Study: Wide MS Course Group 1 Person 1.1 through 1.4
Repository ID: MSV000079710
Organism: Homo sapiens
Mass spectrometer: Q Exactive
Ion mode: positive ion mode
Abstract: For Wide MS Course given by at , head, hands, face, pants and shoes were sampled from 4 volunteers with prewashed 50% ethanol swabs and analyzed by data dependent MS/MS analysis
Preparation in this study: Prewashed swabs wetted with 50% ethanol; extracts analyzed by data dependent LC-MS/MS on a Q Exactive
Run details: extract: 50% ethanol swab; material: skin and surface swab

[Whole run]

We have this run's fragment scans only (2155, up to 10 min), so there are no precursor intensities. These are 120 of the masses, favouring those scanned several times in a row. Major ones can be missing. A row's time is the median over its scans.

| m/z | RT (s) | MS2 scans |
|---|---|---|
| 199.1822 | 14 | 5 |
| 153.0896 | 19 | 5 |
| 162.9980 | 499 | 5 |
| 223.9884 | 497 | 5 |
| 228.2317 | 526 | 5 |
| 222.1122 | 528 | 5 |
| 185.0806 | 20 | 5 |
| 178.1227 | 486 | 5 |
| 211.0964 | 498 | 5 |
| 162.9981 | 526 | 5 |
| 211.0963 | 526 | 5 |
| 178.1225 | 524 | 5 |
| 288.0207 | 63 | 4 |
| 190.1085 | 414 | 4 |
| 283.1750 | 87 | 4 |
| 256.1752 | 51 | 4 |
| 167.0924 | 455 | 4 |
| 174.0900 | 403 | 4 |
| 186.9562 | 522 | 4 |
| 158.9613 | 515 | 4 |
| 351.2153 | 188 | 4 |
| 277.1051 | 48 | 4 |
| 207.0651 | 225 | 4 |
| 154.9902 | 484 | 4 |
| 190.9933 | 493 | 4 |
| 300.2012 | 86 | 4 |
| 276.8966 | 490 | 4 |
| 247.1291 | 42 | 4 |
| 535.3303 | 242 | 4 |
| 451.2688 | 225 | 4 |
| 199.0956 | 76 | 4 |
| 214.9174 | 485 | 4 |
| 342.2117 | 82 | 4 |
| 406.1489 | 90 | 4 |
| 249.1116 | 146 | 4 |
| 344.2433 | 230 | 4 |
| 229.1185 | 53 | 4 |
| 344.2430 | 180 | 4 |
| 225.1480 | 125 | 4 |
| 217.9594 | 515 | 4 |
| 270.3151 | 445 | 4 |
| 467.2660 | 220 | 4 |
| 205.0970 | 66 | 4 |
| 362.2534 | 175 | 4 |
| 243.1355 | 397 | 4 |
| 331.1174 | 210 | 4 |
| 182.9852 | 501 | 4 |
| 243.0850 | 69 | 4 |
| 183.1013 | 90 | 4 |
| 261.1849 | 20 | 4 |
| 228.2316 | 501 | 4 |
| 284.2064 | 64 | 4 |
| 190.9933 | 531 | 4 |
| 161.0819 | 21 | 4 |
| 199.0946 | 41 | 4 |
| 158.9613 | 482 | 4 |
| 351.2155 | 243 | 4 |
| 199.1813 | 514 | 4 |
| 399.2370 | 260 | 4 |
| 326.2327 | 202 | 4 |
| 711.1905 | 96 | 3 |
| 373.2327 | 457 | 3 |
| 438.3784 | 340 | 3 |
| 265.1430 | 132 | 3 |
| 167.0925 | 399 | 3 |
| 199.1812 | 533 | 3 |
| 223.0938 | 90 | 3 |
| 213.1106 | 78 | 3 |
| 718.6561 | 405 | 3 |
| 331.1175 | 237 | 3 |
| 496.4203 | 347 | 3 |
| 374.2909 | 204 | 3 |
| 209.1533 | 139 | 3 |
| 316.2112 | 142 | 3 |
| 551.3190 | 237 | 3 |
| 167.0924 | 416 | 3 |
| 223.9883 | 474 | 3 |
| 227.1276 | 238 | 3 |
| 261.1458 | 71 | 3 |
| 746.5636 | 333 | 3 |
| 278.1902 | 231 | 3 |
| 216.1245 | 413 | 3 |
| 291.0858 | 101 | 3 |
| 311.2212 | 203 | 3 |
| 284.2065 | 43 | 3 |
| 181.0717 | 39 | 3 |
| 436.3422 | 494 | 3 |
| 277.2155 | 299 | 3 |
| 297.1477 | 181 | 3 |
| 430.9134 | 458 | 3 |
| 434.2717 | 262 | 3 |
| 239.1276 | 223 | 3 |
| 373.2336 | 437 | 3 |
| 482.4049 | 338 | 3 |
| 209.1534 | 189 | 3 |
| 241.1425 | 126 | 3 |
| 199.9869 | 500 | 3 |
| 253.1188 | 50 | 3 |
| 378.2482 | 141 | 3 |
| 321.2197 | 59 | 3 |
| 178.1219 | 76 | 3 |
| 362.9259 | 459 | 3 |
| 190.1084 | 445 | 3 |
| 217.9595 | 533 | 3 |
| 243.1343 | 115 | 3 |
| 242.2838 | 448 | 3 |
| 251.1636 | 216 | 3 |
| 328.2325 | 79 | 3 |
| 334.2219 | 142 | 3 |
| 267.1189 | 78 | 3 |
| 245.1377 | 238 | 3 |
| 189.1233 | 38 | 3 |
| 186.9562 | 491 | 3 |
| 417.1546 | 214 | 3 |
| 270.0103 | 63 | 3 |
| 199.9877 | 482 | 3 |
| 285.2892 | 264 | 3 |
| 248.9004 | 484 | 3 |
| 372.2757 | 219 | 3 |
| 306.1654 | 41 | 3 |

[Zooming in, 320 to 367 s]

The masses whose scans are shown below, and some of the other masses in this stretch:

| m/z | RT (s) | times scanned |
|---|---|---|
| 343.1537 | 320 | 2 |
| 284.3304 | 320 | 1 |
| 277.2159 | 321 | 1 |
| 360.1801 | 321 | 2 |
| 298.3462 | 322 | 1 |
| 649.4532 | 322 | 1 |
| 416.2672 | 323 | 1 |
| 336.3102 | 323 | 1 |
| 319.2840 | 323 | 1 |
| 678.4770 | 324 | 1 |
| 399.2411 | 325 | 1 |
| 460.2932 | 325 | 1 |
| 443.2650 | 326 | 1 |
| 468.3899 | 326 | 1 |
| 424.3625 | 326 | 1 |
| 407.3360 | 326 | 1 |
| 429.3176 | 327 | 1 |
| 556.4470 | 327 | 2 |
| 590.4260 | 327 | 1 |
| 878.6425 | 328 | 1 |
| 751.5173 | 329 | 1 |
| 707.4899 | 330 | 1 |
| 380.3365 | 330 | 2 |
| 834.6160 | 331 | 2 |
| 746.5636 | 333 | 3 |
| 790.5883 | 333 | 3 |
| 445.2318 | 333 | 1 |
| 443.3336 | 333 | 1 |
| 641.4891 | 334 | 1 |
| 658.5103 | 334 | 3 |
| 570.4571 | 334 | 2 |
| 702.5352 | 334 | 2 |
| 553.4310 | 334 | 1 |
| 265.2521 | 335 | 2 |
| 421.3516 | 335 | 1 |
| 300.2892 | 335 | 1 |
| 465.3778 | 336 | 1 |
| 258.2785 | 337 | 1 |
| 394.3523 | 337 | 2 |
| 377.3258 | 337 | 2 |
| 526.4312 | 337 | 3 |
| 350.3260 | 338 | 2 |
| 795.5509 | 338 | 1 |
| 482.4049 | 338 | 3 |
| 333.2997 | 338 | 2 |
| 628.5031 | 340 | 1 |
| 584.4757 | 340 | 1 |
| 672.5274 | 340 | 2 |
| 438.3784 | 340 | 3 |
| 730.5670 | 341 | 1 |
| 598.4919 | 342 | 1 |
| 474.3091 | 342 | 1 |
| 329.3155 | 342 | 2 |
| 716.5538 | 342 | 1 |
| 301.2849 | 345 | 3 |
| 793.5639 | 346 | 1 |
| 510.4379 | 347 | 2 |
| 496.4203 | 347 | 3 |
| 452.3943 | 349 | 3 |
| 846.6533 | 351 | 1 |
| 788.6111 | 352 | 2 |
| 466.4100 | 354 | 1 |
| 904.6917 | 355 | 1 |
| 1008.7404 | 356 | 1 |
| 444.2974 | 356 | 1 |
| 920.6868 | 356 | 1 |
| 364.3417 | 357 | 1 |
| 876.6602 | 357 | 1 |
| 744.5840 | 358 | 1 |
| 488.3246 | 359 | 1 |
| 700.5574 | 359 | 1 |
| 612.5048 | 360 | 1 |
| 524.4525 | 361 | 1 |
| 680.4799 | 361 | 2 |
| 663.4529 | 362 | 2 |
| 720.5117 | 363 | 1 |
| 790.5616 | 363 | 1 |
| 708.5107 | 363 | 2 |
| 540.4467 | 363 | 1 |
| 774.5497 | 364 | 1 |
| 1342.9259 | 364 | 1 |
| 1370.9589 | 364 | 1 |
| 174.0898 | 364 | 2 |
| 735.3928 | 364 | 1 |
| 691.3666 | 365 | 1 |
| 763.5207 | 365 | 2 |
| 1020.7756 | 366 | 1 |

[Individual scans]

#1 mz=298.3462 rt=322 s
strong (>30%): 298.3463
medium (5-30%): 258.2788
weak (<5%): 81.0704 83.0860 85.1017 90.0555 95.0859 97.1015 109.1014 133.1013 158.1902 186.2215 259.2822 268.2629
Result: Ion formula probably C20H44N+.

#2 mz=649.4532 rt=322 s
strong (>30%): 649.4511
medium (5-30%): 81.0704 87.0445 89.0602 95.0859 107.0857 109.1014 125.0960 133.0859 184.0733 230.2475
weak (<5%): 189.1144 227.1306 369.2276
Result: Low-mass fragments fit 133.0859 C6H13O3+, 109.1014 C8H13+, 89.0602 C4H9O2+, 87.0445 C4H7O2+, 81.0704 C6H9+. Commonly read as 133.0859 (polyethylene glycol unit), 89.0602 (polyethylene glycol unit), though other structures fit. Candidate ion formulas, none certain: C35H61N4O7+, score 0.09.

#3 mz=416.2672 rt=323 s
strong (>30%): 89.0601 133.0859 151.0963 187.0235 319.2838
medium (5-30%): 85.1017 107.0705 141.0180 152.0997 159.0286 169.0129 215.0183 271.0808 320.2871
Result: Tentatively 2-[2-(2-dodecoxyethoxy)ethoxy]ethyl hydrogen sulfate, CCCCCCCCCCCCOCCOCCOCCOS(=O)(=O)O or a related isomer (C18H38O7S, [M+NH4]+). (p = 0.69)

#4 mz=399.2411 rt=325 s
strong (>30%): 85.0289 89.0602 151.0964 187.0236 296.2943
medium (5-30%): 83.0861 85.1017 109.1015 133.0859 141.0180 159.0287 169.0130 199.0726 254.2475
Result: Elutes with scan 3, and the two masses fit one molecule, C18H38O7S, as [M+NH4]+ there and [M+H]+ here. That would make the ion C18H39O7S+.
Structure candidates for C18H38O7S [M+H]+, most likely first:
  2-[2-(2-dodecoxyethoxy)ethoxy]ethyl hydrogen sulfate, CCCCCCCCCCCCOCCOCCOCCOS(=O)(=O)O (0.49)
  other (0.51)

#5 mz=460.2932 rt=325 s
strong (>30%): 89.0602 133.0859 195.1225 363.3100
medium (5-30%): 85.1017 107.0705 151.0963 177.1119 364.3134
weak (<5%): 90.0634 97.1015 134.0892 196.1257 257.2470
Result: Likely CCCCCCCCCCCCOCCOCCOCCOCCOS(=O)(=O)O or a close isomer (C20H42O8S, [M+NH4]+). (p = 0.75) Likely class: Organic sulfuric acids and derivatives.

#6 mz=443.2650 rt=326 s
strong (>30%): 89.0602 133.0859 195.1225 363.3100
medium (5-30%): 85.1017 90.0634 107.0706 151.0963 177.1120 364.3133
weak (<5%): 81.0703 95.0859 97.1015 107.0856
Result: Elutes with scan 5, and together they fit one molecule, C20H42O8S, as [M+NH4]+ there and [M+H]+ here. Precursor loses SO3 to 363.3100. Likely CCCCCCCCCCCCOCCOCCOCCOCCOS(=O)(=O)O or a close isomer (C20H42O8S, [M+H]+). (p = 0.72) Likely class: Organic sulfuric acids and derivatives.

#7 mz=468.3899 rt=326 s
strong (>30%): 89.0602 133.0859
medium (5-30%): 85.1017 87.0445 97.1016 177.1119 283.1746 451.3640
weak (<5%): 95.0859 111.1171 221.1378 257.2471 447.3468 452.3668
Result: Precursor loses NH3 to 451.3640. Ion C24H54NO7+, likely [M+NH4]+ of C24H50O7; structure open. (p = 0.80).
Structure candidates for C24H50O7 [M+NH4]+, most likely first:
  Hexaethylene glycol monododecyl ether, CCCCCCCCCCCCOCCOCCOCCOCCOCCOCCO (0.38)
  CCCCCCCCCCC(C)OCCOCCOCCOCCOCCOCCO (in silico) (0.05)
  other (0.57)

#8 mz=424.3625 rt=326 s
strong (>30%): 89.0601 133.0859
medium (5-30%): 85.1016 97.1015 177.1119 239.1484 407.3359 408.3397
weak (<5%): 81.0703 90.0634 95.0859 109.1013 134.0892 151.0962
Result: Precursor loses NH3 to 407.3359. Likely Laureth-5, CCCCCCCCCCCCOCCOCCOCCOCCOCCO or a close isomer (C22H46O6, [M+NH4]+). (p = 0.80) Likely class: Organooxygen compounds.

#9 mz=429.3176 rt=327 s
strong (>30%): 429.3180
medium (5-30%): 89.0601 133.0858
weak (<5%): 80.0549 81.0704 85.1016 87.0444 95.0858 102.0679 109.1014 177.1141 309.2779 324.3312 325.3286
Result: Elutes with scan 8, and together they fit one molecule, C22H46O6, as [M+NH4]+ there and [M+Na]+ here. Likely Laureth-5, CCCCCCCCCCCCOCCOCCOCCOCCOCCO or a close isomer (C22H46O6, [M+Na]+). Another ion of the same compound would help confirm this. (p = 0.71)

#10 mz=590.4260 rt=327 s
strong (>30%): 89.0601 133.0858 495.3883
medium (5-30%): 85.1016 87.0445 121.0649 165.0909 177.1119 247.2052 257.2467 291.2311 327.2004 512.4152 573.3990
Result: Tentatively CCCCCCCCCc1ccc(OCCOCCOCCOCCOCCOCCOCCOCCO)cc1 or a related isomer (C31H56O9, [M+NH4]+). (p = 0.51).
Structure candidates for C31H56O9 [M+NH4]+, most likely first:
  CCCCCCCCCc1ccc(OCCOCCOCCOCCOCCOCCOCCOCCO)cc1 (0.34)
  CCCCCCCCCc1ccccc1OCCOCCOCCOCCOCCOCCOCCOCCO (0.07)
  CCCCCCC(C)(C)c1ccc(OCCOCCOCCOCCOCCOCCOCCOCCO)cc1 (0.04)
  other (0.55)

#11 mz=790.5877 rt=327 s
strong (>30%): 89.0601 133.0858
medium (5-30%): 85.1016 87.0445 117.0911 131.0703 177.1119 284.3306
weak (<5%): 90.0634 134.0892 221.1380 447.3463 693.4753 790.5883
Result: Ion C39H84NO14+, likely [M+NH4]+ of C39H80O14; structure open. (p = 0.83).
Structure candidates for C39H80O14 [M+NH4]+, most likely first:
  CCCCCCCCCCCCCOCCOCCOCCOCCOCCOCCOCCOCCOCCOCCOCCOCCOCCO (0.45)
  CC(C)CCCCCCCCCCOCCOCCOCCOCCOCCOCCOCCOCCOCCOCCOCCOCCOCCO (0.05)
  other (0.50)

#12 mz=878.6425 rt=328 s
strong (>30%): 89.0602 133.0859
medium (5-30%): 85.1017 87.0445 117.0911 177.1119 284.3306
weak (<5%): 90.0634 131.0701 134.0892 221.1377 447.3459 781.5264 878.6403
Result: Ion formula probably C43H92NO16+. (p = 0.71)

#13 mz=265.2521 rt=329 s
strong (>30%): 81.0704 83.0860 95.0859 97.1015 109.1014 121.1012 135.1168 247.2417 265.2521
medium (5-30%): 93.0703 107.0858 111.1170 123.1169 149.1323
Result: Ion formula C18H33O+; adduct and structure open. (p = 1.00)

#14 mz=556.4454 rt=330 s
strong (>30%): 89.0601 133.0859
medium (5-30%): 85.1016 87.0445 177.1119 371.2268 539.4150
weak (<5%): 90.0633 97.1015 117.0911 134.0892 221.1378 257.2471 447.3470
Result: Low-mass fragments fit 133.0859 C6H13O3+, 89.0601 C4H9O2+, 87.0445 C4H7O2+, 85.1016 C6H13+. Commonly read as 133.0859 (polyethylene glycol unit), 89.0601 (polyethylene glycol unit), though other structures fit.

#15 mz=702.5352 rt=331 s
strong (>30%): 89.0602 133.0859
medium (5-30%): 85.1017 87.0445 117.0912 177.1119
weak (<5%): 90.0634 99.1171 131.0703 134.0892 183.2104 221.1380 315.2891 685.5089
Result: Ion C35H76NO12+, likely [M+NH4]+ of C35H72O12; structure open. (p = 0.92) Likely class: Organooxygen compounds.

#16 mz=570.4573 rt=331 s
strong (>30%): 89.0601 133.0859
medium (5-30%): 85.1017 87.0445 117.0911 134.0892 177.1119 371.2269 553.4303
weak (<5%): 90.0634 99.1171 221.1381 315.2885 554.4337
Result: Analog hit: Polidocanol | CCCCCCCCCCCCOCCOCCOCCOCCOCCOCCOCCOCCOCCO | [M+NH4]+ | delta -30.0106 | -CH2O. Formula C29H60O9, [M+NH4]+. The link is tentative.

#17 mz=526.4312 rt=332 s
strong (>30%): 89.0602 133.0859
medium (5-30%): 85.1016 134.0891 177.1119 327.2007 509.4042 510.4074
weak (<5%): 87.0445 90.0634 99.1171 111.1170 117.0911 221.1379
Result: Ion C27H60NO8+, likely [M+NH4]+ of C27H56O8; structure open. (p = 0.95). Likely class: Organooxygen compounds.
Structure candidates for C27H56O8 [M+NH4]+, most likely first:
  CCCCCCCCCCCCCOCCOCCOCCOCCOCCOCCOCCO (0.19)
  CCCCCCCCCCCC(C)OCCOCCOCCOCCOCCOCCOCCO (in silico) (0.10)
  other (0.71)

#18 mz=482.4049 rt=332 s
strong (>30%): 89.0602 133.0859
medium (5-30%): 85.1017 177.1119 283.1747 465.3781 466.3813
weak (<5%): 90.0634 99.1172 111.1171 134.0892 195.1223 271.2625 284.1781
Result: Ion C25H56NO7+, likely [M+NH4]+ of C25H52O7; structure open. (p = 0.99)

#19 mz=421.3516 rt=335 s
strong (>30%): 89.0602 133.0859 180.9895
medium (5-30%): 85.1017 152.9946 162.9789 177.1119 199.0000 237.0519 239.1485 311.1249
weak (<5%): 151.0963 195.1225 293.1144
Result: Ion C23H49O6+, likely [M+H]+ of C23H48O6; structure open. (p = 0.92).
Structure candidates for C23H48O6 [M+H]+, most likely first:
  2-[2-[2-[2-(2-tridecoxyethoxy)ethoxy]ethoxy]ethoxy]ethanol, CCCCCCCCCCCCCOCCOCCOCCOCCOCCO (0.26)
  other (0.74)

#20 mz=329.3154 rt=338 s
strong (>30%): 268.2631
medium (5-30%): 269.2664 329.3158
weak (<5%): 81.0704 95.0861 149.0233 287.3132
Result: Likely N,N-dimethyl-3-(tetradecanoylamino)propan-1-amine oxide, CCCCCCCCCCCCCC(=O)NCCC[N+](C)(C)[O-] or a close isomer (C19H40N2O2, [M+H]+). (p = 0.72)

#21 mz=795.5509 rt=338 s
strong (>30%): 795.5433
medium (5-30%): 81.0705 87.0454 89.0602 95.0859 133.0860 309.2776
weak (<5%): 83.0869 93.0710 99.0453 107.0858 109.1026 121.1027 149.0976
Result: Low-mass fragments fit 133.0860 C6H13O3+, 107.0858 C8H11+, 95.0859 C7H11+, 89.0602 C4H9O2+, 81.0705 C6H9+. Commonly read as 133.0860 (polyethylene glycol unit), 89.0602 (polyethylene glycol unit), though other structures fit.

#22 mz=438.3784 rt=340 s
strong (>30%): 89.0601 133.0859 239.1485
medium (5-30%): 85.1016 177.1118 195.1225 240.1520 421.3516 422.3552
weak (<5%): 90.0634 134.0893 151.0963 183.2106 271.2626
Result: Ion C23H52NO6+, likely [M+NH4]+ of C23H48O6; structure open. (p = 0.99) Likely class: Organooxygen compounds.

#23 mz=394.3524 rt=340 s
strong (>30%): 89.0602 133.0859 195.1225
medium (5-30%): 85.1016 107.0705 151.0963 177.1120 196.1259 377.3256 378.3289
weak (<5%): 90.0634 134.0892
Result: Ion C21H48NO5+, likely [M+NH4]+ of C21H44O5; structure open. (p = 0.97) Likely class: Organooxygen compounds.

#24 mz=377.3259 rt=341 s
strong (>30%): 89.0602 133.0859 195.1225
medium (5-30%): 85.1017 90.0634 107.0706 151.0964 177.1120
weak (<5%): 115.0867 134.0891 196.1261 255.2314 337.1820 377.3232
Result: Appears at about the same time as scan 23, and the two masses fit one molecule, C21H44O5, as [M+NH4]+ there and [M+H]+ here. The ion is then C21H45O5+.
Structure candidates for C21H44O5 [M+H]+, most likely first:
  2-[2-[2-(2-tridecoxyethoxy)ethoxy]ethoxy]ethanol, CCCCCCCCCCCCCOCCOCCOCCOCCO (0.43)
  2-[2-[2-[2-(11-methyldodecoxy)ethoxy]ethoxy]ethoxy]ethanol, CC(C)CCCCCCCCCCOCCOCCOCCOCCO (0.05)
  other (0.52)

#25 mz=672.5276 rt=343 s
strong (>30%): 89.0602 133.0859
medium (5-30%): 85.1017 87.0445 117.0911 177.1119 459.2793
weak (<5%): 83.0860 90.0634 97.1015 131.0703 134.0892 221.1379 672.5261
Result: Ion C34H74NO11+, likely [M+NH4]+ of C34H70O11; structure open. (p = 0.91).
Structure candidates for C34H70O11 [M+NH4]+, most likely first:
  CCCCCCCCCCCCCCOCCOCCOCCOCCOCCOCCOCCOCCOCCOCCO (0.28)
  CCCCCCCCCCCCC(C)OCCOCCOCCOCCOCCOCCOCCOCCOCCOCCO (in silico) (0.05)
  other (0.67)

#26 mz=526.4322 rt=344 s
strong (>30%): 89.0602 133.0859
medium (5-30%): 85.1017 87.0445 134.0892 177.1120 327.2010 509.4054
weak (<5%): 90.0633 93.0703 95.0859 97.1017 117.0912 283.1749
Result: Ion C27H60NO8+, likely [M+NH4]+ of C27H56O8; structure open. (p = 0.94). Likely class: Organooxygen compounds.
Structure candidates for C27H56O8 [M+NH4]+, most likely first:
  CCCCCCCCCCCCCOCCOCCOCCOCCOCCOCCOCCO (0.19)
  CCCCCCCCCCCC(C)OCCOCCOCCOCCOCCOCCOCCO (in silico) (0.10)
  other (0.71)

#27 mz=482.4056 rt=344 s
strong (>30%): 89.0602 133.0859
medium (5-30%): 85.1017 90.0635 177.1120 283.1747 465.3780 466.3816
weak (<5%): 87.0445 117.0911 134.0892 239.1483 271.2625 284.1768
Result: Ion C25H56NO7+, likely [M+NH4]+ of C25H52O7; structure open. (p = 1.00) Likely class: Organooxygen compounds.

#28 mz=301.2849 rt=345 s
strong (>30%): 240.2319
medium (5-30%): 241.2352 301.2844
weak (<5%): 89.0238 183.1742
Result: Likely lauramidopropyl dimethylamine oxide, CCCCCCCCCCCC(=O)NCCC[N+](C)(C)[O-] or a close isomer (C17H36N2O2, [M+H]+). (p = 0.76)

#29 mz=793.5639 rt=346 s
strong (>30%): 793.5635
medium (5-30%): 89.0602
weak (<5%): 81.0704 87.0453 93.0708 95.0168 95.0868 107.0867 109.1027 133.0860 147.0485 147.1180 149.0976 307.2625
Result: Tentatively CCCCCCCCCCCCCCCCOCCOCCOCCOCCOCCOCCOCCOCCOCCOCCOCCOCCO or a related isomer (C40H82O13, [M+Na]+). (p = 0.51) Likely class: Organooxygen compounds. Another ion of the same compound would help confirm this.

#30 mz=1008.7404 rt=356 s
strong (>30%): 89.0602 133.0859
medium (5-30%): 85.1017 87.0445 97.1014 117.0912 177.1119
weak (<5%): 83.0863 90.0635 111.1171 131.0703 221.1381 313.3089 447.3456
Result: Tentatively CCCCCCCCCCCCCCCCOCCOCCOCCOCCOCCOCCOCCOCCOCCOCCOCCOCCOCCOCCOCCOCCOCCO or a related isomer (C50H102O18, [M+NH4]+). (p = 0.56)

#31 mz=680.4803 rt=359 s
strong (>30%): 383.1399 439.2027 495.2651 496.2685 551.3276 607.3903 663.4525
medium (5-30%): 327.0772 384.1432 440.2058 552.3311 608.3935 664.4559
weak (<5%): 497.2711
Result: [M+NH4]+ of C42H63O4P, probably Tris(2,4-di-tert-butylphenyl)phosphate, CC(C)(C)c1ccc(OP(=O)(Oc2ccc(C(C)(C)C)cc2C(C)(C)C)Oc2ccc(C(C)(C)C)cc2C(C)(C)C)c(C(C)(C)C)c1. (p = 0.86).
Structure candidates for C42H63O4P [M+NH4]+, most likely first:
  Tris(2,4-di-tert-butylphenyl)phosphate, CC(C)(C)c1ccc(OP(=O)(Oc2ccc(C(C)(C)C)cc2C(C)(C)C)Oc2ccc(C(C)(C)C)cc2C(C)(C)C)c(C(C)(C)C)c1 (0.86)
  other (0.14)

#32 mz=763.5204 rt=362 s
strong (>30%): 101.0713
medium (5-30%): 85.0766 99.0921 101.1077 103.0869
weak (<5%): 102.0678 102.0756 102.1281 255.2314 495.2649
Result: Low-mass fragments fit 103.0869 C4H11N2O+, 101.1077 C5H13N2+, 101.0713 C4H9N2O+, 99.0921 C5H11N2+, 85.0766 C4H9N2+.

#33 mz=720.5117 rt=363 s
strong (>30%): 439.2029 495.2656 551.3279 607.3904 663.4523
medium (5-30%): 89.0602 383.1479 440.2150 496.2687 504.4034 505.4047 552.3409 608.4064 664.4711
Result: Low-mass fragments fit 89.0602 C4H9O2+. Commonly read as 89.0602 (polyethylene glycol unit), though other structures fit.

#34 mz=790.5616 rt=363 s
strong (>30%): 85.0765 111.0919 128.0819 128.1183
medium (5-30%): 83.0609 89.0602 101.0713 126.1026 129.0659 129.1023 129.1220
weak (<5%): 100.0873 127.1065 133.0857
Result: Low-mass fragments fit 129.0659 C5H9N2O2+, 128.1183 C6H14N3+, 128.0819 C5H10N3O+, 111.0919 C6H11N2+, 85.0765 C4H9N2+.

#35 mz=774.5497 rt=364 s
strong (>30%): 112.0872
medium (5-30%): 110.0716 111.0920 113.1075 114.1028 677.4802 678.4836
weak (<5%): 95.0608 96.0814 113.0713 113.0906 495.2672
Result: Low-mass fragments fit 114.1028 C5H12N3+, 113.1075 C6H13N2+, 112.0872 C5H10N3+, 111.0920 C6H11N2+, 110.0716 C5H8N3+.

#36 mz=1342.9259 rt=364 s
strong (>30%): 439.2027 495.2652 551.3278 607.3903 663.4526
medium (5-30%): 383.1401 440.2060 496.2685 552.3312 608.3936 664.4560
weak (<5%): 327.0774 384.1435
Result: Comes out with scan 31, and together they fit one molecule, C42H63O4P, as [M+NH4]+ there and [2M+NH4]+ here. That would make the ion C84H130NO8P2+.

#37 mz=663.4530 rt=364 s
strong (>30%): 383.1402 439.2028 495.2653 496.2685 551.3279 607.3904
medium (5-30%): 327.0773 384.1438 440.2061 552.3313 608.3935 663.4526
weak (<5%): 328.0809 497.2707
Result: Elutes with scan 31, and the two masses fit one molecule, C42H63O4P, as [M+NH4]+ there and [M+H]+ here. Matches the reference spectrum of Tris(2,4-di-tert-butylphenyl)phosphate. Formula C42H63O4P, ion [M+H]+, structure CC(C)(C)c1ccc(OP(=O)(Oc2ccc(C(C)(C)C)cc2C(C)(C)C)Oc2ccc(C(C)(C)C)cc2C(C)(C)C)c(C(C)(C)C)c1.

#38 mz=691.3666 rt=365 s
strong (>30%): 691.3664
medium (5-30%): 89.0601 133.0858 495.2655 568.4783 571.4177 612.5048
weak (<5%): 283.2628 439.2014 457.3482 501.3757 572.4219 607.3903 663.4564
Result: Low-mass fragments fit 133.0858 C6H13O3+, 89.0601 C4H9O2+. Commonly read as 133.0858 (polyethylene glycol unit), 89.0601 (polyethylene glycol unit), though other structures fit.

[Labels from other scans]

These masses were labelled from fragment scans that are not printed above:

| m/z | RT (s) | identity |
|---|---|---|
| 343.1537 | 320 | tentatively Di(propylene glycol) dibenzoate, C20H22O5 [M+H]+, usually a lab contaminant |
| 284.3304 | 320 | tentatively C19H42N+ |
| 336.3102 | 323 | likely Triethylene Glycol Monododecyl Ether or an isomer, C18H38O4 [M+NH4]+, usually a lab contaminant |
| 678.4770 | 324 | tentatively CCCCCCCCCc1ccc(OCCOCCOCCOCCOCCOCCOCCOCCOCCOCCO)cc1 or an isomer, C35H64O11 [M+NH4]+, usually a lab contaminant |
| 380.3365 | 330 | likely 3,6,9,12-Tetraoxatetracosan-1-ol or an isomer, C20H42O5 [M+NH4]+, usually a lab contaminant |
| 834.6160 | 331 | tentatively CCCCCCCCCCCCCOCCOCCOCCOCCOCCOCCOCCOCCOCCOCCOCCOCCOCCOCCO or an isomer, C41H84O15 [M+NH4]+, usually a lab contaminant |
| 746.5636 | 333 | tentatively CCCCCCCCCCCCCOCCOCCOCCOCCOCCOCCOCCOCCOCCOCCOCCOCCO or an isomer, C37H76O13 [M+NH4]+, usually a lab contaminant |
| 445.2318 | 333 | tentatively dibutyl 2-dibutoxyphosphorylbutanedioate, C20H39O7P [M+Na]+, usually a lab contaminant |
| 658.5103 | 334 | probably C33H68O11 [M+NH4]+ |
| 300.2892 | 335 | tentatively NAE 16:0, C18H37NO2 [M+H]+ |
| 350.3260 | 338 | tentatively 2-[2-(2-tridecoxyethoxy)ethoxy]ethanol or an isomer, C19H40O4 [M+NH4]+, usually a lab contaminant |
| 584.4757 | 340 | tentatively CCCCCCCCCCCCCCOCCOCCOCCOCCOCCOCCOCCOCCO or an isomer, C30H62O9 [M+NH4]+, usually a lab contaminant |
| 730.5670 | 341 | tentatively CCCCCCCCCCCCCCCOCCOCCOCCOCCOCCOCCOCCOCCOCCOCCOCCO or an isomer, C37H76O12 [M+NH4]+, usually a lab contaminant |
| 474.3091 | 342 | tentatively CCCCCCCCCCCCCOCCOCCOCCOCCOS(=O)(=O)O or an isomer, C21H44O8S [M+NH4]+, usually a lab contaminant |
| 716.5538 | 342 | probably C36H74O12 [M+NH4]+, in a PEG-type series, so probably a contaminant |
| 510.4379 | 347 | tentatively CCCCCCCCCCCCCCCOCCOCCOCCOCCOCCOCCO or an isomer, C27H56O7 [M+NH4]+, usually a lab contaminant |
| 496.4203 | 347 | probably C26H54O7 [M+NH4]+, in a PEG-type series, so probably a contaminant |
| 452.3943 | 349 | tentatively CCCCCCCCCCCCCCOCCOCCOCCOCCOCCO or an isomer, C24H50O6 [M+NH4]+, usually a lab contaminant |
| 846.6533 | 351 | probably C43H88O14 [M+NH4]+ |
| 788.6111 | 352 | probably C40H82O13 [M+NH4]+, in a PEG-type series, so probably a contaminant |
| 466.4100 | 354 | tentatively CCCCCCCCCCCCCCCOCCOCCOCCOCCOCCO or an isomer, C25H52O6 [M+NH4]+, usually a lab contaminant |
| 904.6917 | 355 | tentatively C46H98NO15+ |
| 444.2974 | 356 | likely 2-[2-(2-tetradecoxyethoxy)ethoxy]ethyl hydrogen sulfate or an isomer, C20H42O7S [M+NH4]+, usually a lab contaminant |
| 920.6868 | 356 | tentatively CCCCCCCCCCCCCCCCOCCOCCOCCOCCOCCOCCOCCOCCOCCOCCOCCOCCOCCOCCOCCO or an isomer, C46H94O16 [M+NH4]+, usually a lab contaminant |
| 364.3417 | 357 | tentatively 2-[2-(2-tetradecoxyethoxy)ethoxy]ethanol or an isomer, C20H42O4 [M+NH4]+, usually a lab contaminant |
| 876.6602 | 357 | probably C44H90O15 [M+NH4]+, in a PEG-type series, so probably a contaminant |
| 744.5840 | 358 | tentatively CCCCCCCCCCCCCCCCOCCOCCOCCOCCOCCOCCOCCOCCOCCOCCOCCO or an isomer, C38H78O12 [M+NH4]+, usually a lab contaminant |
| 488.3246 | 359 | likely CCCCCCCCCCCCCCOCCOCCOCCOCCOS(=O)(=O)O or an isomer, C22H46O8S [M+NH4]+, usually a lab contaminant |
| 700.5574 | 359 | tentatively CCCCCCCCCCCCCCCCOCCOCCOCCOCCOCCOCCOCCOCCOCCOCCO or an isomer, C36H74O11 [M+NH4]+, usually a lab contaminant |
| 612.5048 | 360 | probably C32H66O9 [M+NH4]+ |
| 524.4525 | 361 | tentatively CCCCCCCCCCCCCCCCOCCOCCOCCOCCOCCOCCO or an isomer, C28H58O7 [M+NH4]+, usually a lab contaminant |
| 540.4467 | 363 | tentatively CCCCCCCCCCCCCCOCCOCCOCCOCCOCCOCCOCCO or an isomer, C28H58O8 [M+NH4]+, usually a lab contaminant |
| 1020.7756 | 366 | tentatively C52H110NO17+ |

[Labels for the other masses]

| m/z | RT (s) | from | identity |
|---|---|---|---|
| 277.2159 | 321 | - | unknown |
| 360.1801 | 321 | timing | probably [M+NH4]+ of the molecule that gives 343.1537 (tentatively Di(propylene glycol) dibenzoate), usually a lab contaminant |
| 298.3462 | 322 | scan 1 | tentatively C20H44N+ |
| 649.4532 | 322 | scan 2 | unknown |
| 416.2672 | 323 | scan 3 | tentatively 2-[2-(2-dodecoxyethoxy)ethoxy]ethyl hydrogen sulfate or an isomer, C18H38O7S [M+NH4]+, usually a lab contaminant |
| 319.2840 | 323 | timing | probably [M+H]+ of the molecule that gives 336.3102 (likely Triethylene Glycol Monododecyl Ether or an isomer), usually a lab contaminant |
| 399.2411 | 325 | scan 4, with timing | probably [M+H]+ of the molecule that gives 416.2672 (C18H38O7S), usually a lab contaminant |
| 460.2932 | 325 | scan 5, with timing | probably [M+NH4]+ of the molecule that gives 443.2650 (likely CCCCCCCCCCCCOCCOCCOCCOCCOS(=O)(=O)O or an isomer), usually a lab contaminant |
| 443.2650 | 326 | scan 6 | likely CCCCCCCCCCCCOCCOCCOCCOCCOS(=O)(=O)O or an isomer, C20H42O8S [M+H]+, usually a lab contaminant |
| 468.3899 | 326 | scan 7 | probably C24H50O7 [M+NH4]+, in a PEG-type series, so probably a contaminant |
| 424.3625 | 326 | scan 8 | likely Laureth-5 or an isomer, C22H46O6 [M+NH4]+, usually a lab contaminant |
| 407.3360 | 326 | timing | probably [M+H]+ of the molecule that gives 424.3625 (likely Laureth-5 or an isomer), usually a lab contaminant |
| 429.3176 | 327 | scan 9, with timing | probably [M+Na]+ of the molecule that gives 424.3625 (likely Laureth-5 or an isomer), usually a lab contaminant |
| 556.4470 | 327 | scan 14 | unknown |
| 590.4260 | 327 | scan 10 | tentatively CCCCCCCCCc1ccc(OCCOCCOCCOCCOCCOCCOCCOCCO)cc1 or an isomer, C31H56O9 [M+NH4]+, usually a lab contaminant |
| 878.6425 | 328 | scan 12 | tentatively C43H92NO16+ |
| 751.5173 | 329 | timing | probably [M+Na]+ of the molecule that gives 746.5636 (C37H76O13), usually a lab contaminant |
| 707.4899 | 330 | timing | probably [M+Na]+ of the molecule that gives 702.5352 (C35H72O12) |
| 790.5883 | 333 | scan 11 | probably C39H80O14 [M+NH4]+ |
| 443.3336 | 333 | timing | probably [M+Na]+ of the molecule that gives 421.3516 (C23H48O6), in a PEG-type series, so probably a contaminant |
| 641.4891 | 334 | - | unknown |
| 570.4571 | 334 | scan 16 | probably C29H60O9 [M+NH4]+, in a PEG-type series, so probably a contaminant |
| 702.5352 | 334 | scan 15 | probably C35H72O12 [M+NH4]+ |
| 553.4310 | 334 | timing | probably [M+H]+ of the molecule that gives 570.4571 (C29H60O9), in a PEG-type series, so probably a contaminant |
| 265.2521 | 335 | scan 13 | C18H33O+ |
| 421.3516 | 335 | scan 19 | probably C23H48O6 [M+H]+, in a PEG-type series, so probably a contaminant |
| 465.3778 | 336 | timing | probably [M+H]+ of the molecule that gives 482.4049 (C25H52O7), in a PEG-type series, so probably a contaminant |
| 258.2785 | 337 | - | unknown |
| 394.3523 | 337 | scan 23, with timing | probably [M+NH4]+ of the molecule that gives 377.3258 (C21H44O5), in a PEG-type series, so probably a contaminant |
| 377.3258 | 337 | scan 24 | probably C21H44O5 [M+H]+, in a PEG-type series, so probably a contaminant |
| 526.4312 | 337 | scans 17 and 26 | probably C27H56O8 [M+NH4]+, in a PEG-type series, so probably a contaminant |
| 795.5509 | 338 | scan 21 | unknown |
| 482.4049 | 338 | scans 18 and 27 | probably C25H52O7 [M+NH4]+, in a PEG-type series, so probably a contaminant |
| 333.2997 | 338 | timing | probably [M+H]+ of the molecule that gives 350.3260 (tentatively 2-[2-(2-tridecoxyethoxy)ethoxy]ethanol or an isomer), usually a lab contaminant |
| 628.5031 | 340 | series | probably a PEG-type polymer or detergent, one of a series 44.026 Da apart in neutral mass |
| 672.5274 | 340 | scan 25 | probably C34H70O11 [M+NH4]+, in a PEG-type series, so probably a contaminant |
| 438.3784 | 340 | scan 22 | probably C23H48O6 [M+NH4]+, in a PEG-type series, so probably a contaminant |
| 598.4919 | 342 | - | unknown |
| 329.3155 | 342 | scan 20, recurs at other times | likely N,N-dimethyl-3-(tetradecanoylamino)propan-1-amine oxide or an isomer, C19H40N2O2 [M+H]+, usually a lab contaminant (perhaps background, or a peak's tail) |
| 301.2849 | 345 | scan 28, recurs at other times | likely lauramidopropyl dimethylamine oxide or an isomer, C17H36N2O2 [M+H]+, usually a lab contaminant (perhaps background, or a peak's tail) |
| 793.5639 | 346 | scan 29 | tentatively CCCCCCCCCCCCCCCCOCCOCCOCCOCCOCCOCCOCCOCCOCCOCCOCCOCCO or an isomer, C40H82O13 [M+Na]+, usually a lab contaminant |
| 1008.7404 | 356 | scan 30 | tentatively CCCCCCCCCCCCCCCCOCCOCCOCCOCCOCCOCCOCCOCCOCCOCCOCCOCCOCCOCCOCCOCCOCCO or an isomer, C50H102O18 [M+NH4]+, usually a lab contaminant |
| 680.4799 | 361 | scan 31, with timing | probably [M+NH4]+ of the molecule that gives 663.4529 (putatively Tris(2,4-di-tert-butylphenyl)phosphate), usually a lab contaminant |
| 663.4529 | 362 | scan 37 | putatively Tris(2,4-di-tert-butylphenyl)phosphate, C42H63O4P [M+H]+, usually a lab contaminant |
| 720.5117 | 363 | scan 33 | unknown |
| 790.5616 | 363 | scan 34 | unknown |
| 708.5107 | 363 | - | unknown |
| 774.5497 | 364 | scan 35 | unknown |
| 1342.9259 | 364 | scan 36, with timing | probably [2M+NH4]+ of the molecule that gives 663.4529 (putatively Tris(2,4-di-tert-butylphenyl)phosphate), usually a lab contaminant |
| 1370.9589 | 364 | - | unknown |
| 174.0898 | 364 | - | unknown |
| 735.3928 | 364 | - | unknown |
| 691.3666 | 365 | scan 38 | unknown |
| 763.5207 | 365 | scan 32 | unknown |

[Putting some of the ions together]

- At 320 s, 2 masses probably come from one molecule, tentatively Di(propylene glycol) dibenzoate (C20H22O5), usually a lab contaminant: 343.1537 [M+H]+ and 360.1801 [M+NH4]+.
- At 323 s, 2 masses probably come from one molecule, tentatively 2-[2-(2-dodecoxyethoxy)ethoxy]ethyl hydrogen sulfate or an isomer (C18H38O7S), usually a lab contaminant: 416.2672 [M+NH4]+ and 399.2411 [M+H]+.
- At 323 s, 2 masses probably come from one molecule, likely Triethylene Glycol Monododecyl Ether or an isomer (C18H38O4), usually a lab contaminant: 336.3102 [M+NH4]+ and 319.2840 [M+H]+.
- At 326 s, 2 masses probably come from one molecule, likely CCCCCCCCCCCCOCCOCCOCCOCCOS(=O)(=O)O or an isomer (C20H42O8S), usually a lab contaminant: 443.2650 [M+H]+ and 460.2932 [M+NH4]+.
- At 326 s, 3 masses probably come from one molecule, likely Laureth-5 or an isomer (C22H46O6), usually a lab contaminant: 424.3625 [M+NH4]+, 407.3360 [M+H]+ and 429.3176 [M+Na]+.
- At 333 s, 2 masses probably come from one molecule, tentatively CCCCCCCCCCCCCOCCOCCOCCOCCOCCOCCOCCOCCOCCOCCOCCOCCO or an isomer (C37H76O13), usually a lab contaminant: 746.5636 [M+NH4]+ and 751.5173 [M+Na]+.
- At 334 s, 2 masses probably come from one molecule, C29H60O9, in a PEG-type series, so probably a contaminant: 570.4571 [M+NH4]+ and 553.4310 [M+H]+.
- At 334 s, 2 masses probably come from one molecule, C35H72O12: 702.5352 [M+NH4]+ and 707.4899 [M+Na]+.
- At 335 s, 2 masses probably come from one molecule, C23H48O6, in a PEG-type series, so probably a contaminant: 421.3516 [M+H]+ and 443.3336 [M+Na]+.
- At 337 s, 2 masses probably come from one molecule, C21H44O5, in a PEG-type series, so probably a contaminant: 377.3258 [M+H]+ and 394.3523 [M+NH4]+.
- At 338 s, 2 masses probably come from one molecule, tentatively 2-[2-(2-tridecoxyethoxy)ethoxy]ethanol or an isomer (C19H40O4), usually a lab contaminant: 350.3260 [M+NH4]+ and 333.2997 [M+H]+.
- At 338 s, 2 masses probably come from one molecule, C25H52O7, in a PEG-type series, so probably a contaminant: 482.4049 [M+NH4]+ and 465.3778 [M+H]+.
- At 362 s, 3 masses probably come from one molecule, putatively Tris(2,4-di-tert-butylphenyl)phosphate (C42H63O4P), usually a lab contaminant: 663.4529 [M+H]+, 680.4799 [M+NH4]+ and 1342.9259 [2M+NH4]+.